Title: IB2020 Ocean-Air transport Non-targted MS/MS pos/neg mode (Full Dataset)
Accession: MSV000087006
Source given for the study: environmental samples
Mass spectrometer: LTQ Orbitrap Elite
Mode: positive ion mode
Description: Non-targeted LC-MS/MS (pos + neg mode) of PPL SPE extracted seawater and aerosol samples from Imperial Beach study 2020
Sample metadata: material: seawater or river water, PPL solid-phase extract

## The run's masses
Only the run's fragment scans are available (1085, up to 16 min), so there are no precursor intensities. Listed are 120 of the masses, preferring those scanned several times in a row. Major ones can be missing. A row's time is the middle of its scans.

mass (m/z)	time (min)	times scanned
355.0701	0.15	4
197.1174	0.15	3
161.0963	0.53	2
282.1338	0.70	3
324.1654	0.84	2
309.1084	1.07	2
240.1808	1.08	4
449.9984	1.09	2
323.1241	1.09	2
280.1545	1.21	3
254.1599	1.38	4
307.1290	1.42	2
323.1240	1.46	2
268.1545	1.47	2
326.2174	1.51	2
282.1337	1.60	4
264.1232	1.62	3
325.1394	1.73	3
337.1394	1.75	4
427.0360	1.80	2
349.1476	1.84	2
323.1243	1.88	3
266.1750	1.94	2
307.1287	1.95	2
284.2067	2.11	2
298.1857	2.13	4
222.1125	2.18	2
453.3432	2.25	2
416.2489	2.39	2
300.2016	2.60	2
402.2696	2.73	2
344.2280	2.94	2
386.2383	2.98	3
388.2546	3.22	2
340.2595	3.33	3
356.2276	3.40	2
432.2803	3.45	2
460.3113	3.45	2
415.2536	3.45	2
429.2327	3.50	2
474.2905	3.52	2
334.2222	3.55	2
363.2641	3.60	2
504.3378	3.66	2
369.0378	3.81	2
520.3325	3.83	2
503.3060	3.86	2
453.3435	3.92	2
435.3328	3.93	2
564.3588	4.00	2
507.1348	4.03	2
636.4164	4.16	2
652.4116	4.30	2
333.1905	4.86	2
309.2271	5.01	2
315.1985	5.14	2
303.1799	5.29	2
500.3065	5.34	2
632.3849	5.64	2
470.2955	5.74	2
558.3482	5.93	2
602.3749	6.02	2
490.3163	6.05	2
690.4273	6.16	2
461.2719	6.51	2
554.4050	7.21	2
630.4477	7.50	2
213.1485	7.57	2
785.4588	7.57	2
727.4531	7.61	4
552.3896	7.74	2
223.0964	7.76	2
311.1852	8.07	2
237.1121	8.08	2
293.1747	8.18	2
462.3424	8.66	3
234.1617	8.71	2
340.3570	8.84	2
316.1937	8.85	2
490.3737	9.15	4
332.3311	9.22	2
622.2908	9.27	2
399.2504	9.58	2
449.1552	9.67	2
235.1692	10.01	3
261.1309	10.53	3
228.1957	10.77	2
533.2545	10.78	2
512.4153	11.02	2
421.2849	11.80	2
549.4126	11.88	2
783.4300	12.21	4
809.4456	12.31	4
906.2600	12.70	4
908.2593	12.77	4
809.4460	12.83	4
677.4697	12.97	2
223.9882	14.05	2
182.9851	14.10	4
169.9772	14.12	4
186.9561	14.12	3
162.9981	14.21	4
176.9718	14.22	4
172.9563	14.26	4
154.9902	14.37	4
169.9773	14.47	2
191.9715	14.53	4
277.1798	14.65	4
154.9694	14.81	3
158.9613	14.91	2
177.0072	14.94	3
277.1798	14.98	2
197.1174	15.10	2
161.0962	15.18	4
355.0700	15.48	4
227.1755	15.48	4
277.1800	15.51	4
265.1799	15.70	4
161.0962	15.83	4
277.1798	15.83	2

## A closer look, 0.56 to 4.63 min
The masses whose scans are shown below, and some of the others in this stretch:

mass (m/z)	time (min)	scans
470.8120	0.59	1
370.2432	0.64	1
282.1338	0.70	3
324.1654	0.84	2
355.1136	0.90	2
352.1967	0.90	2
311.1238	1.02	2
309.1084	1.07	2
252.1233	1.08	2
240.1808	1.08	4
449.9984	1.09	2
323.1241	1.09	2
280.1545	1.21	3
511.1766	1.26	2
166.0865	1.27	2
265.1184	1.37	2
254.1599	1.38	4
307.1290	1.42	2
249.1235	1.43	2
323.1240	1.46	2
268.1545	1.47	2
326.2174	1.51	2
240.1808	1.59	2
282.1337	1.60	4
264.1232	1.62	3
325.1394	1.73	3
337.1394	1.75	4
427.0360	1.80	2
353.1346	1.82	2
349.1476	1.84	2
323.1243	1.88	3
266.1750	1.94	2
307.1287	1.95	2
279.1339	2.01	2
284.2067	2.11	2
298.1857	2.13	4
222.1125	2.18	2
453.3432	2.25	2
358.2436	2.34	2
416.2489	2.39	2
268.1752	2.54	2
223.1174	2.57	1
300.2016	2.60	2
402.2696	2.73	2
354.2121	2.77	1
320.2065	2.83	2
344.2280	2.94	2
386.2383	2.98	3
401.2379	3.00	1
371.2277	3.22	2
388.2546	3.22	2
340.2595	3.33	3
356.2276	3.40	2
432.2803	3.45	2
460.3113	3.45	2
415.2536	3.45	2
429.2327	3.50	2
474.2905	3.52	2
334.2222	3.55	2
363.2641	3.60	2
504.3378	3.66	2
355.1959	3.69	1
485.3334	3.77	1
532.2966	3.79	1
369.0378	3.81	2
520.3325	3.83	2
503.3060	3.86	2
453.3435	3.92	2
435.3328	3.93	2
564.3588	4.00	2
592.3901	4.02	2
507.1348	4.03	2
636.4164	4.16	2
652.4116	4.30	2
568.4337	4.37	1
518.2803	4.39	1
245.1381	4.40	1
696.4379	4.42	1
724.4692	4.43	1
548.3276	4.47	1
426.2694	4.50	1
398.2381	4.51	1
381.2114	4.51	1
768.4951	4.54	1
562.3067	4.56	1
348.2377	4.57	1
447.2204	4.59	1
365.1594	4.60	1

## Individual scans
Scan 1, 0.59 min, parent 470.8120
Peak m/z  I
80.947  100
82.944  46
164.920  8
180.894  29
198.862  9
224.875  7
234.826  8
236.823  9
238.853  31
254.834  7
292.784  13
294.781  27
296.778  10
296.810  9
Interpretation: Likely inorganic or metal-containing ion. Estimated probability 0.65.

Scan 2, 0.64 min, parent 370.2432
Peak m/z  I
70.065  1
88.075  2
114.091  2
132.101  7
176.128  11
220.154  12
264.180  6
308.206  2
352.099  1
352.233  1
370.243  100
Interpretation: Composition C16H36NO8+; not identified further. Estimated probability 0.93.

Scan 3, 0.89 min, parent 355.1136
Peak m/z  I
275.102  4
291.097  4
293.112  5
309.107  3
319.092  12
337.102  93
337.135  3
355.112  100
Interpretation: Likely formula C15H18N2O8 ([M+H]+, ion C15H19N2O8+). Estimated probability 0.87.
Ranked candidates for C15H18N2O8 [M+H]+:
  0.08 O=C(O)CCCC(NC=CC1=CC(C(=O)O)=NC(C(=O)O)C1)C(=O)O (in silico)
  0.04 Nc1c(CC(=O)O)c(N)c(CC(=O)O)c(CC(=O)O)c1CCC(=O)O
  0.03 Nc1c(CCC(=O)O)c(CC(=O)O)c(N)c(CC(=O)O)c1CC(=O)O
  0.85 none of these

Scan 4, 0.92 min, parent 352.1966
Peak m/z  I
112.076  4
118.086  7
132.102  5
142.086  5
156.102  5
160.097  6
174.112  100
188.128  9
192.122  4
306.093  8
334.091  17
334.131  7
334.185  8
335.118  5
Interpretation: Fragment formulas: 334.185 C15H28NO7+, 188.128 C9H18NO3+, 174.112 C8H16NO3+. Composition C15H30NO8+; not identified further. Estimated probability 0.97.

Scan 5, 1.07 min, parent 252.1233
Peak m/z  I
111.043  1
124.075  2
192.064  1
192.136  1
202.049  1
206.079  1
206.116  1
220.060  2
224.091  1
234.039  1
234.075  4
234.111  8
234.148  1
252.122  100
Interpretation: Likely formula C13H17NO4 ([M+H]+, ion C13H18NO4+). Estimated probability 0.90.

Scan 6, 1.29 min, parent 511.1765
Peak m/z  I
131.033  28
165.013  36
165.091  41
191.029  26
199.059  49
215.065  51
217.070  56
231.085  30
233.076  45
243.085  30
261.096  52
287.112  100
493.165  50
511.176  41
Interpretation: Level 4: C19H31N2O14+.

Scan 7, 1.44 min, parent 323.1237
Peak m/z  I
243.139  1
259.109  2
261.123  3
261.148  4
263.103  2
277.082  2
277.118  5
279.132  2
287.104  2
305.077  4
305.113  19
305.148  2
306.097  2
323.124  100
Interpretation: Composition C15H19N2O6+; not identified further.

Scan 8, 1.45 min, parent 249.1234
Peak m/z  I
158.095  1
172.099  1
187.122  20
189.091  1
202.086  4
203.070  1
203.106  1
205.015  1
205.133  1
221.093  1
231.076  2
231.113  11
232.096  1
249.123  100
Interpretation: Fragment formulas: 231.113 C13H15N2O2+, 187.122 C12H15N2+. Likely formula C13H16N2O3 ([M+H]+, ion C13H17N2O3+). Estimated probability 0.72.

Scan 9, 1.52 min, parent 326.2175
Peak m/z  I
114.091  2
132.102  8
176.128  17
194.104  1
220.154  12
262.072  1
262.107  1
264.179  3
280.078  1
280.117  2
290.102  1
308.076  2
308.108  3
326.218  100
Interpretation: Ranked ion formulas (unconfirmed): C14H32NO7+ 0.46. Fragments with one fitting formula: 132.102 C6H14NO2+, 114.091 C6H12NO+.

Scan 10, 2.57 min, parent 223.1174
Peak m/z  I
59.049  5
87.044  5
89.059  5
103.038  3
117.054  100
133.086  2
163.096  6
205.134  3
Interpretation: Fragments: 163.096 C7H15O4+, 117.054 C5H9O3+, 89.059 C4H9O2+, 87.044 C4H7O2+, 59.049 C3H7O+. Composition C9H19O6+; not identified further. Estimated probability 1.00.

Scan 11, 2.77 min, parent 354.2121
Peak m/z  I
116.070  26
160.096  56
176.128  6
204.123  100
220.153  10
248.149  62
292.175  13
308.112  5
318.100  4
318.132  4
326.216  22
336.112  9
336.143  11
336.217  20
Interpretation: Assigned product ions: 248.149 C11H22NO5+, 204.123 C9H18NO4+, 160.096 C7H14NO3+, 116.070 C5H10NO2+. Likely formula C15H31NO8 ([M+H]+, ion C15H32NO8+). Estimated probability 0.93.

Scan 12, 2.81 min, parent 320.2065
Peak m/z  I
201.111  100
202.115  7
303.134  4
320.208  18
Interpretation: Ranked ion formulas (unconfirmed): C15H30NO6+ 0.41.

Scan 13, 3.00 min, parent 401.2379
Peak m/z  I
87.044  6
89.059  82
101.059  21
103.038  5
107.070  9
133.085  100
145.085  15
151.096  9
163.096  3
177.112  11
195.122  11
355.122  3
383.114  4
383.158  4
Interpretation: Likely formula C17H36O10 ([M+H]+, ion C17H37O10+). Estimated probability 0.97.
Ranked candidates for C17H36O10 [M+H]+:
  0.08 OCCOCCOCCOCCOCC(O)COCCOCCOCCO (in silico)
  0.03 OCCOCCOCCOCCOCC(CO)OCCOCCOCCO (in silico)
  0.89 none of these

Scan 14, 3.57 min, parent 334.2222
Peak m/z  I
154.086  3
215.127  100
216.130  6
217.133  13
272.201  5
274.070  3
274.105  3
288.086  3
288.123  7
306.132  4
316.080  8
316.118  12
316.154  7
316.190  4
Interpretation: Best ion formula, uncertain: C16H32NO6+. This ion alone may not settle the call. Estimated probability 0.57.

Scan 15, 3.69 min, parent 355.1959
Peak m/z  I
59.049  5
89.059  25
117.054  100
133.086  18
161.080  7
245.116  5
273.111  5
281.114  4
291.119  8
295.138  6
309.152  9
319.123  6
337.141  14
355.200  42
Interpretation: Likely formula C15H30O9 ([M+H]+, ion C15H31O9+). Estimated probability 0.92.
Ranked candidates for C15H30O9 [M+H]+:
  0.38 COC(=O)COCCOCCOCCOCCOCCOCCO
  0.13 O=C(O)CCOCCOCCOCCOCCOCCOCCO
  0.49 none of these

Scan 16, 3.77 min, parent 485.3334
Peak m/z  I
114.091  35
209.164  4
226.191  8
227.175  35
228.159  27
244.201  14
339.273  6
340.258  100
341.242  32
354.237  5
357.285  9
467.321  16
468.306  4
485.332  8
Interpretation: Peaks explained: 467.321 C24H43N4O5+, 341.242 C18H33N2O4+, 340.258 C18H34N3O3+, 228.159 C12H22NO3+, 227.175 C12H23N2O2+, 114.091 C6H12NO+. Likely formula C24H44N4O6 ([M+H]+, ion C24H45N4O6+). Estimated probability 0.97.
Ranked candidates for C24H44N4O6 [M+H]+:
  0.13 NC(=O)CCCCCNC(=O)CCCCCNC(=O)CCCCCNC(=O)CCCCC(=O)O (in silico)
  0.87 none of these

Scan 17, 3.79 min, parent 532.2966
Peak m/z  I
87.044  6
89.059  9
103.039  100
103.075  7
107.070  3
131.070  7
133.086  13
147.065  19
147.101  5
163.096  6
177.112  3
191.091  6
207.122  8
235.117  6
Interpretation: Likely formula C22H42O13 ([M+NH4]+, ion C22H46NO13+). Estimated probability 0.98. Likely class: Carboxylic acids and derivatives.
Ranked candidates for C22H42O13 [M+NH4]+:
  0.21 COC(=O)CCOCCOCCOCCOCCOCCOCCOCCOCCOCC(=O)O
  0.18 O=CCOCCOCCOCCOCCOCCOCCOCCOCCOCCOCC(=O)O
  0.06 COC(=O)COCCOCCOCCOCCOCCOCCOCCOCCOCC(=O)OC
  0.06 CC(=O)OCCOCCOCCOCCOCCOCCOCCOCCOCCOCC(=O)O
  0.49 none of these

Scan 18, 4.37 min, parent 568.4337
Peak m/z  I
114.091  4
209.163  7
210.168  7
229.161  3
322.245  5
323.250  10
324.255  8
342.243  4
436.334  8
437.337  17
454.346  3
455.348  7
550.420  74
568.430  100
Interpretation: Mass differences fit H2O to 550.420. Fragments with one fitting formula: 114.091 C6H12NO+.

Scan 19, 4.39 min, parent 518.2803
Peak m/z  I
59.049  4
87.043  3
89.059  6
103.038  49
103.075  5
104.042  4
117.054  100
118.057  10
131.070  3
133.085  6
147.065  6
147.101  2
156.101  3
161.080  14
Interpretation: Tentatively COC(=O)COCCOCCOCCOCCOCCOCCOCCOCCOCC(=O)O (C21H40O13, [M+NH4]+). Estimated probability 0.66. Likely class: Carboxylic acids and derivatives.
Ranked candidates for C21H40O13 [M+NH4]+:
  0.66 COC(=O)COCCOCCOCCOCCOCCOCCOCCOCCOCC(=O)O
  0.34 none of these

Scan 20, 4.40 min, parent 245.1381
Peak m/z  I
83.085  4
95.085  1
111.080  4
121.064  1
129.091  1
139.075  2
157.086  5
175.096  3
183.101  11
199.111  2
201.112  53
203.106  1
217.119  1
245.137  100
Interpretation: Composition C12H21O5+; not identified further. Estimated probability 0.97.
Ranked candidates:
  0.35 1,4,7-trioxacyclopentadecane-8,15-dione, O=C1CCCCCCC(=O)OCCOCCO1 as [M+H]+
  0.08 bis(2-hydroxyethyl) octanedioate, O=C(CCCCCCC(=O)OCCO)OCCO as [M+H-H2O]+
  0.57 none of these

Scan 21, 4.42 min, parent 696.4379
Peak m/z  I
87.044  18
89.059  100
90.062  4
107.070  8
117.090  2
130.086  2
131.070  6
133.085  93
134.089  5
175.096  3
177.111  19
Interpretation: Likely HO-PEG15-OH, OCCOCCOCCOCCOCCOCCOCCOCCOCCOCCOCCOCCOCCOCCOCCO (C30H62O16, [M+NH4]+). Estimated probability 0.89.
Ranked candidates for C30H62O16 [M+NH4]+:
  0.89 HO-PEG15-OH, OCCOCCOCCOCCOCCOCCOCCOCCOCCOCCOCCOCCOCCOCCOCCO
  0.11 none of these

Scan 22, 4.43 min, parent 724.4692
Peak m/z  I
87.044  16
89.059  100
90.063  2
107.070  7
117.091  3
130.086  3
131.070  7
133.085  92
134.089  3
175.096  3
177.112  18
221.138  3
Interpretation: Best ion formula, uncertain: C32H70NO16+. Estimated probability 0.59.
Ranked candidates for C32H66O16 [M+NH4]+:
  0.11 OCCOCCOCCOCCOCCOCCOCCOCCCCOCCOCCOCCOCCOCCOCCOCCO (in silico)
  0.04 CCOCCOCCOCCOCCOCCOCCOCCOCCOCCOCCOCCOCCOCCOCCOCCO
  0.85 none of these

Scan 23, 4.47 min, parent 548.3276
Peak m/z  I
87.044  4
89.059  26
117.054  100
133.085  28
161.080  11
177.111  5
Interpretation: Likely COC(=O)COCCOCCOCCOCCOCCOCCOCCOCCOCCOCCO (C23H46O13, [M+NH4]+). Estimated probability 0.73. Likely class: Carboxylic acids and derivatives.
Ranked candidates for C23H46O13 [M+NH4]+:
  0.73 COC(=O)COCCOCCOCCOCCOCCOCCOCCOCCOCCOCCO
  0.04 O=C(O)CCOCCOCCOCCOCCOCCOCCOCCOCCOCCOCCO
  0.23 none of these

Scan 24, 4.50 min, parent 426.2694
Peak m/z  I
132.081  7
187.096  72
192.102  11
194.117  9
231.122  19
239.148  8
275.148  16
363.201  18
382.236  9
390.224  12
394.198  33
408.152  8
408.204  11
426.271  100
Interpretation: Best ion formula, uncertain: C19H40NO9+. This ion alone may not settle the call. Estimated probability 0.57.

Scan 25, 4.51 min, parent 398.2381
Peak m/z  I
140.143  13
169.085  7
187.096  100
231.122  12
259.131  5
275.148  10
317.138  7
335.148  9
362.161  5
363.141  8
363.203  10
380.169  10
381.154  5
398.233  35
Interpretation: Best ion formula, uncertain: C17H36NO9+. The call may need more than this one scan. Estimated probability 0.57.

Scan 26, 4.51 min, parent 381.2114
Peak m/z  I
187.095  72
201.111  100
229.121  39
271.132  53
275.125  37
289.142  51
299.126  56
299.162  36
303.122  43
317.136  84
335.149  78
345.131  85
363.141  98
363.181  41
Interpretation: Best ion formula, uncertain: C17H33O9+. This ion alone may not settle the call.

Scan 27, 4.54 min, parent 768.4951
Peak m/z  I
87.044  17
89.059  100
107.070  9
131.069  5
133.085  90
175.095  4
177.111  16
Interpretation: Assigned product ions: 133.085 C6H13O3+, 89.059 C4H9O2+, 87.044 C4H7O2+. Likely formula C34H70O17 ([M+NH4]+, ion C34H74NO17+). Estimated probability 0.90.
Ranked candidates for C34H70O17 [M+NH4]+:
  0.07 CCC(CO)(COCCOCCOCCOCCOCCOCCOCCO)COCCOCCOCCOCCOCCOCCOCCO (in silico)
  0.04 CCC(COCCOCCOCCOCCO)(COCCOCCOCCOCCOCCO)COCCOCCOCCOCCOCCO (in silico)
  0.89 none of these

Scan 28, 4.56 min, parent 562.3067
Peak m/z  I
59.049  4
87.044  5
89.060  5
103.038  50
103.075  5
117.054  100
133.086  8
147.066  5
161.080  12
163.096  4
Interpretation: Tentatively COC(=O)COCCOCCOCCOCCOCCOCCOCCOCCOCCOCC(=O)O (C23H44O14, [M+NH4]+). Estimated probability 0.63. Likely class: Carboxylic acids and derivatives.
Ranked candidates for C23H44O14 [M+NH4]+:
  0.63 COC(=O)COCCOCCOCCOCCOCCOCCOCCOCCOCCOCC(=O)O
  0.37 none of these

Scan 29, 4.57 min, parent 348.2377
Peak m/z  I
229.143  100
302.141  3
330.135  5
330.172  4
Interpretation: Ranked ion formulas (unconfirmed): C17H34NO6+ 0.54.

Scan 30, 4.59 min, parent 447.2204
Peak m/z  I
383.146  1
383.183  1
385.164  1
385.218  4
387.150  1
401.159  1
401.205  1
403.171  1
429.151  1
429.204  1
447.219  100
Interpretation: Best ion formula, uncertain: C19H36NaO10+. This ion alone may not settle the call.

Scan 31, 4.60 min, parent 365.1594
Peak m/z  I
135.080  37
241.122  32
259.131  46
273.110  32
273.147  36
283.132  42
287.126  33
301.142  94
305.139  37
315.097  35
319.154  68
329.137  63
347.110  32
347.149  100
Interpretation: Ranked ion formulas (unconfirmed): C19H25O7+ 0.93. If right, neutral C19H24O7, [M+H]+. Under C19H25O7+: assigned product ions: 347.149 C19H23O6+, 329.137 C19H21O5+, 319.154 C18H23O5+, 301.142 C18H21O4+. Mass differences fit H2O to 347.149, 2 H2O to 329.137, CH2O2 to 319.154, CH2O2 + H2O to 301.142.

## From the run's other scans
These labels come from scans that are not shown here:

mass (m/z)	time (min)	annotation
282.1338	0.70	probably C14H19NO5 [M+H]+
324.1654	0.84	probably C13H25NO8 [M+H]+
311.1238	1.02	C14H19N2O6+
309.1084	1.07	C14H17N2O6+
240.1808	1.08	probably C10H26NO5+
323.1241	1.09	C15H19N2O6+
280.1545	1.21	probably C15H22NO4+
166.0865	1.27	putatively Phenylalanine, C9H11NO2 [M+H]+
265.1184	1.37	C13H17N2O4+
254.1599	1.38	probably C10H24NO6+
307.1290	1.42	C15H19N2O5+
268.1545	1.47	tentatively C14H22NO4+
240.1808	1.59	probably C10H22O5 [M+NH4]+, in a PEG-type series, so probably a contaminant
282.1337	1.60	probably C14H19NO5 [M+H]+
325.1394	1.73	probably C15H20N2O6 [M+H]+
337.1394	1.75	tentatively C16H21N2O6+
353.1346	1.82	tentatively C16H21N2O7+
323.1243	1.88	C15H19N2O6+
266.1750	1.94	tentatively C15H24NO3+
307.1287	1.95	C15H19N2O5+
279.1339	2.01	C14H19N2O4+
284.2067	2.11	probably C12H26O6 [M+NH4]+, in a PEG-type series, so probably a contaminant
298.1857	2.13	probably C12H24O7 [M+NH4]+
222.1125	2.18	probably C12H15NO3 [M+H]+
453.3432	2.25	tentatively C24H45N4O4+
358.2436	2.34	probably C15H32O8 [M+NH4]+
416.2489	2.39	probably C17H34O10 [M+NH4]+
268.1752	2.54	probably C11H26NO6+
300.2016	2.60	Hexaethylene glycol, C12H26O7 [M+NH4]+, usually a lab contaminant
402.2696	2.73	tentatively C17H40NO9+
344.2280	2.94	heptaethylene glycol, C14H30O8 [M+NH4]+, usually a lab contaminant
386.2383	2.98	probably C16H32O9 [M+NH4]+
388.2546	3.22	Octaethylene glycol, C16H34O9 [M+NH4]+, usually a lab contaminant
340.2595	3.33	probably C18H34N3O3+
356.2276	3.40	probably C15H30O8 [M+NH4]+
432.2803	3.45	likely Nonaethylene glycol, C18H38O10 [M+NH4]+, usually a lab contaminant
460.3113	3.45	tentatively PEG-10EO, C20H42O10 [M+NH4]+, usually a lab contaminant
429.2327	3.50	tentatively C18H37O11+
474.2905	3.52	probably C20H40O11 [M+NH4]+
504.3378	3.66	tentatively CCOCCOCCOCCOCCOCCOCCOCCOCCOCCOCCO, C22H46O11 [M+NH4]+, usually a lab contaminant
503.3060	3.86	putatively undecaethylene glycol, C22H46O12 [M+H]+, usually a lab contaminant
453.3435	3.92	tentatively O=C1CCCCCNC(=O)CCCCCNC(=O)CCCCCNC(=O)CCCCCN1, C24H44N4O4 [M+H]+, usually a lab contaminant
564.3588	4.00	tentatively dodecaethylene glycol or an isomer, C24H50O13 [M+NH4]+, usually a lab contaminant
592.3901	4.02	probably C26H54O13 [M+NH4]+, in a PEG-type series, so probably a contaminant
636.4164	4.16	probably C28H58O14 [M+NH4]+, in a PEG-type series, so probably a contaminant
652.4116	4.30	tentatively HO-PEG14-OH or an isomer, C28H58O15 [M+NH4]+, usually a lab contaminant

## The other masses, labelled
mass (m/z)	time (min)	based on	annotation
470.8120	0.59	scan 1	probably an inorganic or metal-containing ion
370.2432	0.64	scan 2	C16H36NO8+
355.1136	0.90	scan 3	probably C15H18N2O8 [M+H]+
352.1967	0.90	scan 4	C15H30NO8+
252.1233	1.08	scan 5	probably C13H17NO4 [M+H]+
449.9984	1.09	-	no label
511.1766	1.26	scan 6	C19H31N2O14+
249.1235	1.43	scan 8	probably C13H16N2O3 [M+H]+
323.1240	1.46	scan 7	probably C15H19N2O6+
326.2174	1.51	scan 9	no label
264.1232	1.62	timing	probably [M+H-H2O]+ of the molecule that gives 282.1337 (C14H19NO5)
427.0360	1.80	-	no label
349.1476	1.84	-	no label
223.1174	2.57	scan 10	C9H19O6+
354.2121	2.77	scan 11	probably C15H31NO8 [M+H]+
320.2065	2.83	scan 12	no label
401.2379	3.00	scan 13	probably C17H36O10 [M+H]+
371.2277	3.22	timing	probably [M+H]+ of the molecule that gives 388.2546 (Octaethylene glycol), usually a lab contaminant
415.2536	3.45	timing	probably [M+H]+ of the molecule that gives 432.2803 (likely Nonaethylene glycol), usually a lab contaminant
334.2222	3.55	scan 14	tentatively C16H32NO6+
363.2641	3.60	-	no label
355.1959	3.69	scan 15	probably C15H30O9 [M+H]+
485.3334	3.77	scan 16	probably C24H44N4O6 [M+H]+
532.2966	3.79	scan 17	probably C22H42O13 [M+NH4]+
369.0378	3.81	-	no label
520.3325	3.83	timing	probably [M+NH4]+ of the molecule that gives 503.3060 (putatively undecaethylene glycol), usually a lab contaminant
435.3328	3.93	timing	probably [M+H-H2O]+ of the molecule that gives 453.3435 (tentatively O=C1CCCCCNC(=O)CCCCCNC(=O)CCCCCNC(=O)CCCCCN1), usually a lab contaminant
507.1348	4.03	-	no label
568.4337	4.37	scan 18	no label
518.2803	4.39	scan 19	tentatively COC(=O)COCCOCCOCCOCCOCCOCCOCCOCCOCC(=O)O, C21H40O13 [M+NH4]+, usually a lab contaminant
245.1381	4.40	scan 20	C12H21O5+
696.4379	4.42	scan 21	likely HO-PEG15-OH, C30H62O16 [M+NH4]+, usually a lab contaminant
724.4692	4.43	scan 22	tentatively C32H70NO16+
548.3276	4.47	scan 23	likely COC(=O)COCCOCCOCCOCCOCCOCCOCCOCCOCCOCCO, C23H46O13 [M+NH4]+, usually a lab contaminant
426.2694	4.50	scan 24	tentatively C19H40NO9+, in a PEG-type series, so probably a contaminant
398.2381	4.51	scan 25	tentatively C17H36NO9+, in a PEG-type series, so probably a contaminant
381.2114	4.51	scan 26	tentatively C17H33O9+
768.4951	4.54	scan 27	probably C34H70O17 [M+NH4]+
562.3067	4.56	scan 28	tentatively COC(=O)COCCOCCOCCOCCOCCOCCOCCOCCOCCOCC(=O)O, C23H44O14 [M+NH4]+, usually a lab contaminant
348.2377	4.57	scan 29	no label
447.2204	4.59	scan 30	tentatively C19H36NaO10+
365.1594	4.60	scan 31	no label

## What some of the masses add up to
- At 1.60 min, 2 masses probably come from one molecule, C14H19NO5: 282.1337 [M+H]+ and 264.1232 [M+H-H2O]+.
- At 3.22 min, 2 masses probably come from one molecule, Octaethylene glycol (C16H34O9), usually a lab contaminant: 388.2546 [M+NH4]+ and 371.2277 [M+H]+.
- At 3.45 min, 2 masses probably come from one molecule, likely Nonaethylene glycol (C18H38O10), usually a lab contaminant: 432.2803 [M+NH4]+ and 415.2536 [M+H]+.
- At 3.86 min, 2 masses probably come from one molecule, putatively undecaethylene glycol (C22H46O12), usually a lab contaminant: 503.3060 [M+H]+ and 520.3325 [M+NH4]+.
- At 3.92 min, 2 masses probably come from one molecule, tentatively O=C1CCCCCNC(=O)CCCCCNC(=O)CCCCCNC(=O)CCCCCN1 (C24H44N4O4), usually a lab contaminant: 453.3435 [M+H]+ and 435.3328 [M+H-H2O]+.